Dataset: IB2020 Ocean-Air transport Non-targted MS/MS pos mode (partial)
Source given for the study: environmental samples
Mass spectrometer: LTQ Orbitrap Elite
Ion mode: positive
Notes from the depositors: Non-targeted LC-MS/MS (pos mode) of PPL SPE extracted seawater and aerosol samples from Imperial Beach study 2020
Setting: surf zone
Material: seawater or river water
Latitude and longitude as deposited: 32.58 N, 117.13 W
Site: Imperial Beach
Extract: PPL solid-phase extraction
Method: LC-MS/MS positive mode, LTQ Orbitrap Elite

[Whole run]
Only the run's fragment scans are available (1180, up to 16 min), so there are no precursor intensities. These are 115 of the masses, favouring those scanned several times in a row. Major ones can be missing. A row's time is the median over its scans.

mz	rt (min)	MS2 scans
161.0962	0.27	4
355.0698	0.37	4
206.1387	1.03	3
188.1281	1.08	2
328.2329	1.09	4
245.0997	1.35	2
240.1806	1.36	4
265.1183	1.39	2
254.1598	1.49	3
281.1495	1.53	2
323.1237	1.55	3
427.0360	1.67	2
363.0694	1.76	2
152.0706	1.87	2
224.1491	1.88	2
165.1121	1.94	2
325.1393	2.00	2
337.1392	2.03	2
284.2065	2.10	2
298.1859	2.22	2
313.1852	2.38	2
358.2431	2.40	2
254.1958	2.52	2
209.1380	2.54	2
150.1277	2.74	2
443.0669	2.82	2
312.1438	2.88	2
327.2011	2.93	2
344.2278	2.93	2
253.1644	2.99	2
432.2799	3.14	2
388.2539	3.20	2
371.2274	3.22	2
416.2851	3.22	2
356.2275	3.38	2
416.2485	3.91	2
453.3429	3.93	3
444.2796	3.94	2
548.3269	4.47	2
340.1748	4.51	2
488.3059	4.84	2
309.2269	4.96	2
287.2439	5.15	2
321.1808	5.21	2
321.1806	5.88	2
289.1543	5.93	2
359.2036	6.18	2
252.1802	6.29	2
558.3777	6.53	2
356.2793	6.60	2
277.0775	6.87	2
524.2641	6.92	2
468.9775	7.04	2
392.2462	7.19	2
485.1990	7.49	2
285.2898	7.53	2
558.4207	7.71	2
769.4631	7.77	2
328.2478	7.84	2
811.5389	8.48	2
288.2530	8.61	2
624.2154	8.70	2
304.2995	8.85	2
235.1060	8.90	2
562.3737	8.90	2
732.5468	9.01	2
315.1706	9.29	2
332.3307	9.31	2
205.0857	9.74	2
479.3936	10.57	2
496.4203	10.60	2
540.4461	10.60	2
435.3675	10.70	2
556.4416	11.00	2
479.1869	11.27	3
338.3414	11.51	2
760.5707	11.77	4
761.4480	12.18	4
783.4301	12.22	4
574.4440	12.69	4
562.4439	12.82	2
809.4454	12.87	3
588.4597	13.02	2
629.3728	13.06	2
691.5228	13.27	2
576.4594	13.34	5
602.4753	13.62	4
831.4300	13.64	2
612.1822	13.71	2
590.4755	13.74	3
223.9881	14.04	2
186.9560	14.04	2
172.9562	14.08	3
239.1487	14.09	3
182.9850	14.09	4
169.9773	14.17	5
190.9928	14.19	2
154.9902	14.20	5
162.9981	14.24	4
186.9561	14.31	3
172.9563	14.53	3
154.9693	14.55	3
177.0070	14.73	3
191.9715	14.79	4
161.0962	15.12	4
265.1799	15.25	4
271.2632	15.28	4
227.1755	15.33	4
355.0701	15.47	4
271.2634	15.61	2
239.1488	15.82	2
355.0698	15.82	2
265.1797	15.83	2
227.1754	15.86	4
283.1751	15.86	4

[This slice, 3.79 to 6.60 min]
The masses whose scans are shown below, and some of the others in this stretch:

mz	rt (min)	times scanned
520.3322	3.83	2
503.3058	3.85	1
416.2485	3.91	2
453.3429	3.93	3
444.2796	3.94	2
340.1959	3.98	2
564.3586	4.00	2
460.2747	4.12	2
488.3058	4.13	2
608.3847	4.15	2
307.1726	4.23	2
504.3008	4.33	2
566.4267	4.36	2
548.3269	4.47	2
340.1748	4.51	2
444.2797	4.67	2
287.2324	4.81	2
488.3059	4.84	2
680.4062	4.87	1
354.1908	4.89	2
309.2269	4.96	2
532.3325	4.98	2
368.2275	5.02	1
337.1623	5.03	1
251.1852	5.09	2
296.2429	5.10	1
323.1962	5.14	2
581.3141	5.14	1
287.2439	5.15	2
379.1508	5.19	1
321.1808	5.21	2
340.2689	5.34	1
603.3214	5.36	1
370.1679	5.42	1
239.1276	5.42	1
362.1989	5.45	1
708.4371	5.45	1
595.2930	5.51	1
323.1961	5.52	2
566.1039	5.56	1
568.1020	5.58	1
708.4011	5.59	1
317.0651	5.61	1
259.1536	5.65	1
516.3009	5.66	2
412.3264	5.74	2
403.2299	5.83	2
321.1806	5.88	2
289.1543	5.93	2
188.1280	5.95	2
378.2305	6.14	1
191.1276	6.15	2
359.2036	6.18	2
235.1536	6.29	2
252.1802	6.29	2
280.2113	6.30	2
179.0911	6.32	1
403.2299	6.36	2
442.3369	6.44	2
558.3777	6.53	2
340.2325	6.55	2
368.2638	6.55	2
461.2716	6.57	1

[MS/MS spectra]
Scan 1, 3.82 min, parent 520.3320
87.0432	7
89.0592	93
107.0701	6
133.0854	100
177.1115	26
undecaethylene glycol, OCCOCCOCCOCCOCCOCCOCCOCCOCCOCCOCCO; C22H46O12, [M+NH4]+. No standard was run. Class: Organooxygen compounds.
Peak assignments:
  m/z 87.0432 C4H7O2+
  m/z 89.0592 C4H9O2+ (piece *CCOCCO)
  m/z 107.0701 C4H11O3+ (piece *OCCOCCO)
  m/z 133.0854 C6H13O3+ (piece *CCOCCOCCO)
  m/z 177.1115 C8H17O4+ (piece *CCOCCOCCOCCO)
Candidates for C22H46O12 [M+NH4]+, with the chance of each:
  undecaethylene glycol, OCCOCCOCCOCCOCCOCCOCCOCCOCCOCCOCCO (96%)
  none of these (4%)

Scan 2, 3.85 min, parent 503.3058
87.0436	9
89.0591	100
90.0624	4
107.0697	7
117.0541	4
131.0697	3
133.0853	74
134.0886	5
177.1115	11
Comes out with scan 1, and the two masses fit one molecule, C22H46O12, as [M+NH4]+ there and [M+H]+ here. Level 2: undecaethylene glycol | C22H46O12 | [M+H]+ | C(COCCOCCOCCOCCO)OCCOCCOCCOCCOCCOCCO Regioisomers cannot be ruled out by MS2. Belongs to Organic oxygen compounds > Organooxygen compounds.
Peak assignments:
  m/z 87.0436 C4H7O2+
  m/z 89.0591 C4H9O2+ (piece *CCOCCO)
  m/z 107.0697 C4H11O3+ (piece *OCCOCCO)
  m/z 131.0697 C6H11O3+
  m/z 133.0853 C6H13O3+ (piece *CCOCCOCCO)
  m/z 177.1115 C8H17O4+ (piece *CCOCCOCCOCCO)

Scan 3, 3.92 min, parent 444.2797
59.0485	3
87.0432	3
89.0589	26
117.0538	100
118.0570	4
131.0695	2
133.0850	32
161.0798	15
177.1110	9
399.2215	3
Ion C19H42NO10+, likely [M+NH4]+ of C19H38O10; structure open. Class: Carboxylic acids and derivatives.
Peak assignments:
  m/z 89.0589 C4H9O2+
  m/z 117.0538 C5H9O3+
  m/z 133.0850 C6H13O3+
  m/z 161.0798 C7H13O4+
  m/z 177.1110 C8H17O4+

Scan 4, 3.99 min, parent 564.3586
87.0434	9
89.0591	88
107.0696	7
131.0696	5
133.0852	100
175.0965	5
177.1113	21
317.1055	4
[M+NH4]+ of C24H50O13. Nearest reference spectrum dodecaethylene glycol, OCCOCCOCCOCCOCCOCCOCCOCCOCCOCCOCCOCCO; the fit is partial, so an isomer is as likely. Class: Organic oxygen compounds / Organooxygen compounds.
Peak assignments:
  m/z 87.0434 C4H7O2+
  m/z 89.0591 C4H9O2+
  m/z 131.0696 C6H11O3+
  m/z 133.0852 C6H13O3+
  m/z 175.0965 C8H15O4+
  m/z 177.1113 C8H17O4+

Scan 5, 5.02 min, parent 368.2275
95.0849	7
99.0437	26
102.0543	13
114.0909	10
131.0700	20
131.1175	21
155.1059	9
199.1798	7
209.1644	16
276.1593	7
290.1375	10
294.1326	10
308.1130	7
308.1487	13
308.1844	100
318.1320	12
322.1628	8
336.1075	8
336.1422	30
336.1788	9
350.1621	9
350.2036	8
Best ion formula, uncertain: C16H34NO8+. This spectrum alone may not be enough to confirm it.

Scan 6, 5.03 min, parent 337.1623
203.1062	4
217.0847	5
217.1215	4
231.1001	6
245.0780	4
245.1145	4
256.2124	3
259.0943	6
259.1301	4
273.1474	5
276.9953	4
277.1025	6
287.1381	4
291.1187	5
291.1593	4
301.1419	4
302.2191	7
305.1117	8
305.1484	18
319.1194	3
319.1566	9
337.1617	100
Composition C16H26NaO6+; not identified further. This scan alone may not settle the call.

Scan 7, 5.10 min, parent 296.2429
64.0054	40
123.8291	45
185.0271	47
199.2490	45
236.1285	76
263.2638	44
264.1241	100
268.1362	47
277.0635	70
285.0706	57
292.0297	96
Composition C14H34NO5+; not identified further. This scan alone may not settle the call.

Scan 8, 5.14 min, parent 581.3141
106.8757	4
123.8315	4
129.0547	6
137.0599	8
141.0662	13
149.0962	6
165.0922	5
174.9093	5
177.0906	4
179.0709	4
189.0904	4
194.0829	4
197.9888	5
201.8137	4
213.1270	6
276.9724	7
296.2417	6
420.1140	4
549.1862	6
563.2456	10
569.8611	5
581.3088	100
Composition C25H50NaO13+; not identified further. Another ion of the same compound would help confirm this.

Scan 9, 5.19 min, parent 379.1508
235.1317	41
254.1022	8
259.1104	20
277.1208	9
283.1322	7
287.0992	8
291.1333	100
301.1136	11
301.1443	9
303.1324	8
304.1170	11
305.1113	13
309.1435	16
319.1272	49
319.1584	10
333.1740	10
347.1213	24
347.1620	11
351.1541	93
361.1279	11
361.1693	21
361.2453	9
Best ion formula, uncertain: C18H23N2O7+.
Peak assignments:
  m/z 235.1317 C14H19O3+
  m/z 254.1022 C12H16NO5+
  m/z 291.1333 C15H19N2O4+
  m/z 301.1136 C13H19NO7+•
  m/z 303.1324 C16H19N2O4+
  m/z 304.1170 C16H18NO5+
  m/z 305.1113 C15H17N2O5+
  m/z 309.1435 C15H21N2O5+
  m/z 319.1272 C16H19N2O5+
  m/z 347.1213 C17H19N2O6+
  m/z 351.1541 C17H23N2O6+

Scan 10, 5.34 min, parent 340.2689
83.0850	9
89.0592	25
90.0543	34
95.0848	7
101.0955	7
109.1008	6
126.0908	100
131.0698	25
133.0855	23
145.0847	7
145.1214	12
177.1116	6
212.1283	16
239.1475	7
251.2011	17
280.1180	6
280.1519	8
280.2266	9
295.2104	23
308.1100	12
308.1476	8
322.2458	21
Composition C16H38NO6+; not identified further. Class: Organooxygen compounds. This scan alone may not settle the call.
Peak assignments:
  m/z 83.0850 C6H11+
  m/z 89.0592 C4H9O2+
  m/z 95.0848 C7H11+
  m/z 101.0955 C6H13O+
  m/z 109.1008 C8H13+
  m/z 131.0698 C6H11O3+
  m/z 133.0855 C6H13O3+
  m/z 145.0847 C7H13O3+
  m/z 145.1214 C8H17O2+
  m/z 177.1116 C8H17O4+
  m/z 239.1475 C10H23O6+
  m/z 295.2104 C14H31O6+

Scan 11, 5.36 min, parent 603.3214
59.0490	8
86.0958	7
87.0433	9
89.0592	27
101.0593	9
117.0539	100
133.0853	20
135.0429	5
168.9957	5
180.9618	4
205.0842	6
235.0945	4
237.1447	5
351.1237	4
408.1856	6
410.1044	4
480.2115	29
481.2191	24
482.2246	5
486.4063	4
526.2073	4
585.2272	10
Ion C26H51O15+, likely [M+H]+ of C26H50O15; structure open. Class: Carboxylic acids and derivatives.
Peak assignments:
  m/z 59.0490 C3H7O+
  m/z 87.0433 C4H7O2+
  m/z 89.0592 C4H9O2+
  m/z 101.0593 C5H9O2+
  m/z 117.0539 C5H9O3+
  m/z 133.0853 C6H13O3+
  m/z 135.0429 C8H7O2+
  m/z 205.0842 C12H13O3+
Candidates for C26H50O15 [M+H]+, with the chance of each:
  O=C(O)CCOCCOCCOCCOCCOCCOCCOCCOCCOCCOCCOCCC(=O)O (43%)
  COC(=O)COCCOCCOCCOCCOCCOCCOCCOCCOCCOCCOCCC(=O)O (4%)
  COC(=O)CCOCCOCCOCCOCCOCCOCCOCCOCCOCCOCCOCC(=O)O (4%)
  none of these (49%)

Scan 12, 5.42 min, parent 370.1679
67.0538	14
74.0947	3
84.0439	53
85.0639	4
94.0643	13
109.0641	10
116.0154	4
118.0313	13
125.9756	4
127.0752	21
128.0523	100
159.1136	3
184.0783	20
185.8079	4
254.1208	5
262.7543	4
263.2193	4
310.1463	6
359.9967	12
Ion C18H28NO5S+, likely [M+H]+ of C18H27NO5S; structure open.
Peak assignments:
  m/z 67.0538 C5H7+
  m/z 84.0439 C4H6NO+
  m/z 85.0639 C5H9O+
  m/z 94.0643 C6H8N+
  m/z 109.0641 C7H9O+
  m/z 118.0313 C4H8NOS+
  m/z 127.0752 C7H11O2+
  m/z 128.0523 C6H10NS+
  m/z 184.0783 C9H14NOS+
  m/z 310.1463 C16H24NO3S+

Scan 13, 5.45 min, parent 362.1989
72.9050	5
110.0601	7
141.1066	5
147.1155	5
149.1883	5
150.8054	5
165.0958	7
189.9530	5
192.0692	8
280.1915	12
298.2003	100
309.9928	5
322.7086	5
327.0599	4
Best ion formula, uncertain: C17H32NO5S+. This scan alone may not settle the call.
Peak assignments:
  m/z 110.0601 C6H8NO+
  m/z 147.1155 C11H15+
  m/z 298.2003 C16H28NO4+

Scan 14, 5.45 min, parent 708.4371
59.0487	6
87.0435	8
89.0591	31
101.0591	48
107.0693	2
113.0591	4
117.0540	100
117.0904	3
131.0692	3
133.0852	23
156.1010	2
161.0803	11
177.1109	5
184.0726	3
Ion C31H66NO16+, likely [M+NH4]+ of C31H62O16; structure open.
Peak assignments:
  m/z 59.0487 C3H7O+
  m/z 87.0435 C4H7O2+
  m/z 89.0591 C4H9O2+
  m/z 101.0591 C5H9O2+
  m/z 113.0591 C6H9O2+
  m/z 117.0540 C5H9O3+
  m/z 133.0852 C6H13O3+
  m/z 161.0803 C7H13O4+
  m/z 177.1109 C8H17O4+
Candidates for C31H62O16 [M+NH4]+, with the chance of each:
  CCOCCOCCOCCOCCOCCOCCOCCOCCOCCOCCOCCOCCOCCOCC(=O)OC (in silico) (7%)
  CCOC(=O)CCOCCOCCOCCOCCOCCOCCOCCOCCOCCOCCOCCOCCOCCO (in silico) (6%)
  OCCOCCOCCOCCOCCOCCOCCOCCOCCOCCOCCOCCOCCOCCOCC1CO1 (3%)
  none of these (84%)

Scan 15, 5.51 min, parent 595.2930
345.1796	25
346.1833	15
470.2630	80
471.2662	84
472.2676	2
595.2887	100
Composition C25H48NaO14+; not identified further. Another ion of the same compound would help confirm this.

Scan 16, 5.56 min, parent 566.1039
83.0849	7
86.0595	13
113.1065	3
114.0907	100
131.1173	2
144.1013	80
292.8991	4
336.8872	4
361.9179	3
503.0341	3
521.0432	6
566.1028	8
By mass alone: 144.1013 C7H14NO2+, 114.0907 C6H12NO+, 86.0595 C4H8NO+, 83.0849 C6H11+.

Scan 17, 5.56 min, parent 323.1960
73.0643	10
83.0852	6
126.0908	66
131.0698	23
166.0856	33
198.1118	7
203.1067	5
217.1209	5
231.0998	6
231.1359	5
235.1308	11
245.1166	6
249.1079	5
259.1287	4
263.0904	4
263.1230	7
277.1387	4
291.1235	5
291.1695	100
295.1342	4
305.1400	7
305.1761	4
Best ion formula, uncertain: C17H27N2O4+.
Peak assignments:
  m/z 73.0643 C4H9O+
  m/z 83.0852 C6H11+
  m/z 126.0908 C7H12NO+
  m/z 131.0698 C6H11O3+
  m/z 166.0856 C9H12NO2+
  m/z 198.1118 C10H16NO3+
  m/z 203.1067 C13H15O2+
  m/z 217.1209 C14H17O2+
  m/z 231.0998 C14H15O3+
  m/z 245.1166 C15H17O3+
  m/z 291.1695 C16H23N2O3+

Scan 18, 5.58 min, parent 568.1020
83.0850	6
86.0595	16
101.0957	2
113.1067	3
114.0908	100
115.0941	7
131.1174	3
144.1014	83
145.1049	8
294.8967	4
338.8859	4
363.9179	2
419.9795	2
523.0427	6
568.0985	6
By mass alone: 144.1014 C7H14NO2+, 114.0908 C6H12NO+, 86.0595 C4H8NO+, 83.0850 C6H11+.

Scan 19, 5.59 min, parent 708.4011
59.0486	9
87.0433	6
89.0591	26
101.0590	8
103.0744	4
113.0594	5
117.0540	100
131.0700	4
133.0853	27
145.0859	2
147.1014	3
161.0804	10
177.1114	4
Tentatively COC(=O)COCCOCCOCCOCCOCCOCCOCCOCCOCCOCCOCCOCCOCC(=O)OC or a related isomer (C30H58O17, [M+NH4]+). Class: Carboxylic acids and derivatives.
Peak assignments:
  m/z 59.0486 C3H7O+
  m/z 87.0433 C4H7O2+
  m/z 89.0591 C4H9O2+
  m/z 101.0590 C5H9O2+
  m/z 103.0744 C5H11O2+
  m/z 113.0594 C6H9O2+
  m/z 117.0540 C5H9O3+
  m/z 133.0853 C6H13O3+
  m/z 161.0804 C7H13O4+
  m/z 177.1114 C8H17O4+
Candidates for C30H58O17 [M+NH4]+, with the chance of each:
  COC(=O)COCCOCCOCCOCCOCCOCCOCCOCCOCCOCCOCCOCCOCC(=O)OC (41%)
  O=C(O)CCOCCOCCOCCOCCOCCOCCOCCOCCOCCOCCOCCOCCOCCC(=O)O (30%)
  none of these (29%)

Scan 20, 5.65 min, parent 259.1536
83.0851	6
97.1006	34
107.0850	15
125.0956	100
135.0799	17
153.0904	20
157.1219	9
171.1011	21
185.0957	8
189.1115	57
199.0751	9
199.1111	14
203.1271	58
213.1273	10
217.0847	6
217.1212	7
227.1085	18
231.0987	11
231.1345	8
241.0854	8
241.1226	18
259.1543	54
Ion C13H23O5+, likely [M+H]+ of C13H22O5; structure open.
Peak assignments:
  m/z 83.0851 C6H11+
  m/z 97.1006 C7H13+
  m/z 107.0850 C8H11+
  m/z 125.0956 C8H13O+
  m/z 135.0799 C9H11O+
  m/z 153.0904 C9H13O2+
  m/z 157.1219 C9H17O2+
  m/z 171.1011 C9H15O3+
  m/z 189.1115 C9H17O4+
  m/z 203.1271 C10H19O4+
  m/z 259.1543 C13H23O5+ (precursor)

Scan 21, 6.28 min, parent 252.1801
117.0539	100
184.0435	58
Composition C11H26NO5+; not identified further. Another ion of the same compound would help confirm this.
Peak assignments:
  m/z 117.0539 C5H9O3+

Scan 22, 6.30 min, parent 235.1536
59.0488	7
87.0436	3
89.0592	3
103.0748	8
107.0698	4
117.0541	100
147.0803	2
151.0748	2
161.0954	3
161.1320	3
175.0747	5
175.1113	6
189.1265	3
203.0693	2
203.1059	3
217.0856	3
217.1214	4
Tentatively methyl 2-[2-(2-butoxyethoxy)ethoxy]acetate, CCCCOCCOCCOCC(=O)OC or a related isomer (C11H22O5, [M+H]+).
Peak assignments:
  m/z 59.0488 C3H7O+
  m/z 103.0748 C5H11O2+
  m/z 117.0541 C5H9O3+
Candidates for C11H22O5 [M+H]+, with the chance of each:
  methyl 2-[2-(2-butoxyethoxy)ethoxy]acetate, CCCCOCCOCCOCC(=O)OC (38%)
  none of these (62%)

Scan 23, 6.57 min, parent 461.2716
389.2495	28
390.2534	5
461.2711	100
Tentatively CCCCCCOCCOCCOCCOCCOCCOCCOCCC(=O)O or a related isomer (C21H42O9, [M+Na]+). Class: Carboxylic acids and derivatives.
Peak assignments:
  m/z 389.2495 C18H38NaO7+
  m/z 461.2711 C21H42NaO9+ (precursor)
Candidates for C21H42O9 [M+Na]+, with the chance of each:
  CCCCCCOCCOCCOCCOCCOCCOCCOCCC(=O)O (38%)
  CC(O)COC(C)COC(C)COC(C)COC(C)COC(C)COCCC(=O)O (17%)
  CC(O)COC(C)COC(C)COC(C)COC(C)COC(C)COC(C)C(=O)O (in silico) (3%)
  none of these (42%)

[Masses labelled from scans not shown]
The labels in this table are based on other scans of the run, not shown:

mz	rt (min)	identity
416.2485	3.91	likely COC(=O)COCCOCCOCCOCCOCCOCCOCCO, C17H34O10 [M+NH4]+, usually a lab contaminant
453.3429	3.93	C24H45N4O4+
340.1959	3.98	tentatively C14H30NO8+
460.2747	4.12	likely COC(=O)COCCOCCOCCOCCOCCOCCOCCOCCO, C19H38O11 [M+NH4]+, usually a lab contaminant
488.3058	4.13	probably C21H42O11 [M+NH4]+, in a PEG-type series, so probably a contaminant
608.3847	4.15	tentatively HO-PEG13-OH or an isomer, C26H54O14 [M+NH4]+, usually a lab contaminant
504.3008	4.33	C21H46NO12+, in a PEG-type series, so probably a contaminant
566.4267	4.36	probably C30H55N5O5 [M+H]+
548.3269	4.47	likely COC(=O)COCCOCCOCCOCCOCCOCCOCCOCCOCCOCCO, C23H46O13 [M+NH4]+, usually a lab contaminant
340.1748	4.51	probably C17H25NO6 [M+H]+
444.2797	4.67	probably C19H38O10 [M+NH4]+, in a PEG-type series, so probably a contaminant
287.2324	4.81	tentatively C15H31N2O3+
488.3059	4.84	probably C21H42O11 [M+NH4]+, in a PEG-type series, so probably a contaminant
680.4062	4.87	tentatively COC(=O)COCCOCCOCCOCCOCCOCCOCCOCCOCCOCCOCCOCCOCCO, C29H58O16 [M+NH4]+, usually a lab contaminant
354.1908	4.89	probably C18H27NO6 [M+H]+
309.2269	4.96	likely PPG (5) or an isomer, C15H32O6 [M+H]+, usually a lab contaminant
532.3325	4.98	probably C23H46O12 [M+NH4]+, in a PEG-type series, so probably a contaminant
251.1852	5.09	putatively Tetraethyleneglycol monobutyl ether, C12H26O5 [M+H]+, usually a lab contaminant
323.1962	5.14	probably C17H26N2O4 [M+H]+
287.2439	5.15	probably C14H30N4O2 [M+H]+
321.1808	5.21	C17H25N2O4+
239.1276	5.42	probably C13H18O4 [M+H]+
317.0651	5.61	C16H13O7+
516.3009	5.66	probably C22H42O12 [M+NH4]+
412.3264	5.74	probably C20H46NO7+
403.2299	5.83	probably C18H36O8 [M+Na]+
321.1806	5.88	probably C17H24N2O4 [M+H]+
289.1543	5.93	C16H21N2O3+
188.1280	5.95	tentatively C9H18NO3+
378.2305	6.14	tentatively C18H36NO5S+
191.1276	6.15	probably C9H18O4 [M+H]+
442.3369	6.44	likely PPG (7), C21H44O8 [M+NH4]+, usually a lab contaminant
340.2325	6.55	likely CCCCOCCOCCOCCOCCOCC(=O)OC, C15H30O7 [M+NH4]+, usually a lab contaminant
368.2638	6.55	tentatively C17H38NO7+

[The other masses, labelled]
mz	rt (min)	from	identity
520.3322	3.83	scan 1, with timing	probably [M+NH4]+ of the molecule that gives 503.3058 (putatively undecaethylene glycol), usually a lab contaminant
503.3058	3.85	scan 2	putatively undecaethylene glycol, C22H46O12 [M+H]+, usually a lab contaminant
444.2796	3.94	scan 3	probably C19H38O10 [M+NH4]+, in a PEG-type series, so probably a contaminant
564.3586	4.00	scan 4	tentatively dodecaethylene glycol or an isomer, C24H50O13 [M+NH4]+, usually a lab contaminant
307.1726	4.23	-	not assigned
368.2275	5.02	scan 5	tentatively C16H34NO8+
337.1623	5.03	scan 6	probably C16H26NaO6+
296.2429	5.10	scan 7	probably C14H34NO5+
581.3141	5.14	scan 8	probably C25H50NaO13+
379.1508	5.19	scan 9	tentatively C18H23N2O7+
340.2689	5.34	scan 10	probably C16H38NO6+
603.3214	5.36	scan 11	probably C26H50O15 [M+H]+
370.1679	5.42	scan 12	probably C18H27NO5S [M+H]+
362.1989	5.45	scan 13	tentatively C17H32NO5S+
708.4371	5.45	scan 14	probably C31H62O16 [M+NH4]+
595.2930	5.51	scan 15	probably C25H48NaO14+
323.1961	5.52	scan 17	tentatively C17H27N2O4+
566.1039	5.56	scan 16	not assigned
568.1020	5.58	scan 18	not assigned
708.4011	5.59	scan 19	tentatively COC(=O)COCCOCCOCCOCCOCCOCCOCCOCCOCCOCCOCCOCCOCC(=O)OC or an isomer, C30H58O17 [M+NH4]+, usually a lab contaminant
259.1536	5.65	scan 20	probably C13H22O5 [M+H]+
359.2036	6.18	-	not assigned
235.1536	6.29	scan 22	tentatively methyl 2-[2-(2-butoxyethoxy)ethoxy]acetate or an isomer, C11H22O5 [M+H]+, usually a lab contaminant
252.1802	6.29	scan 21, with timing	probably [M+NH4]+ of the molecule that gives 235.1536 (tentatively methyl 2-[2-(2-butoxyethoxy)ethoxy]acetate or an isomer), usually a lab contaminant
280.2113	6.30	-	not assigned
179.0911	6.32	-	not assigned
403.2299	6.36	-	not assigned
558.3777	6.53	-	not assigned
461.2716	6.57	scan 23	tentatively CCCCCCOCCOCCOCCOCCOCCOCCOCCC(=O)O or an isomer, C21H42O9 [M+Na]+, usually a lab contaminant

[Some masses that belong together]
- At 3.85 min, 2 masses probably come from one molecule, putatively undecaethylene glycol (C22H46O12), usually a lab contaminant: 503.3058 [M+H]+ and 520.3322 [M+NH4]+.
- At 6.29 min, 2 masses probably come from one molecule, tentatively methyl 2-[2-(2-butoxyethoxy)ethoxy]acetate or an isomer (C11H22O5), usually a lab contaminant: 235.1536 [M+H]+ and 252.1802 [M+NH4]+.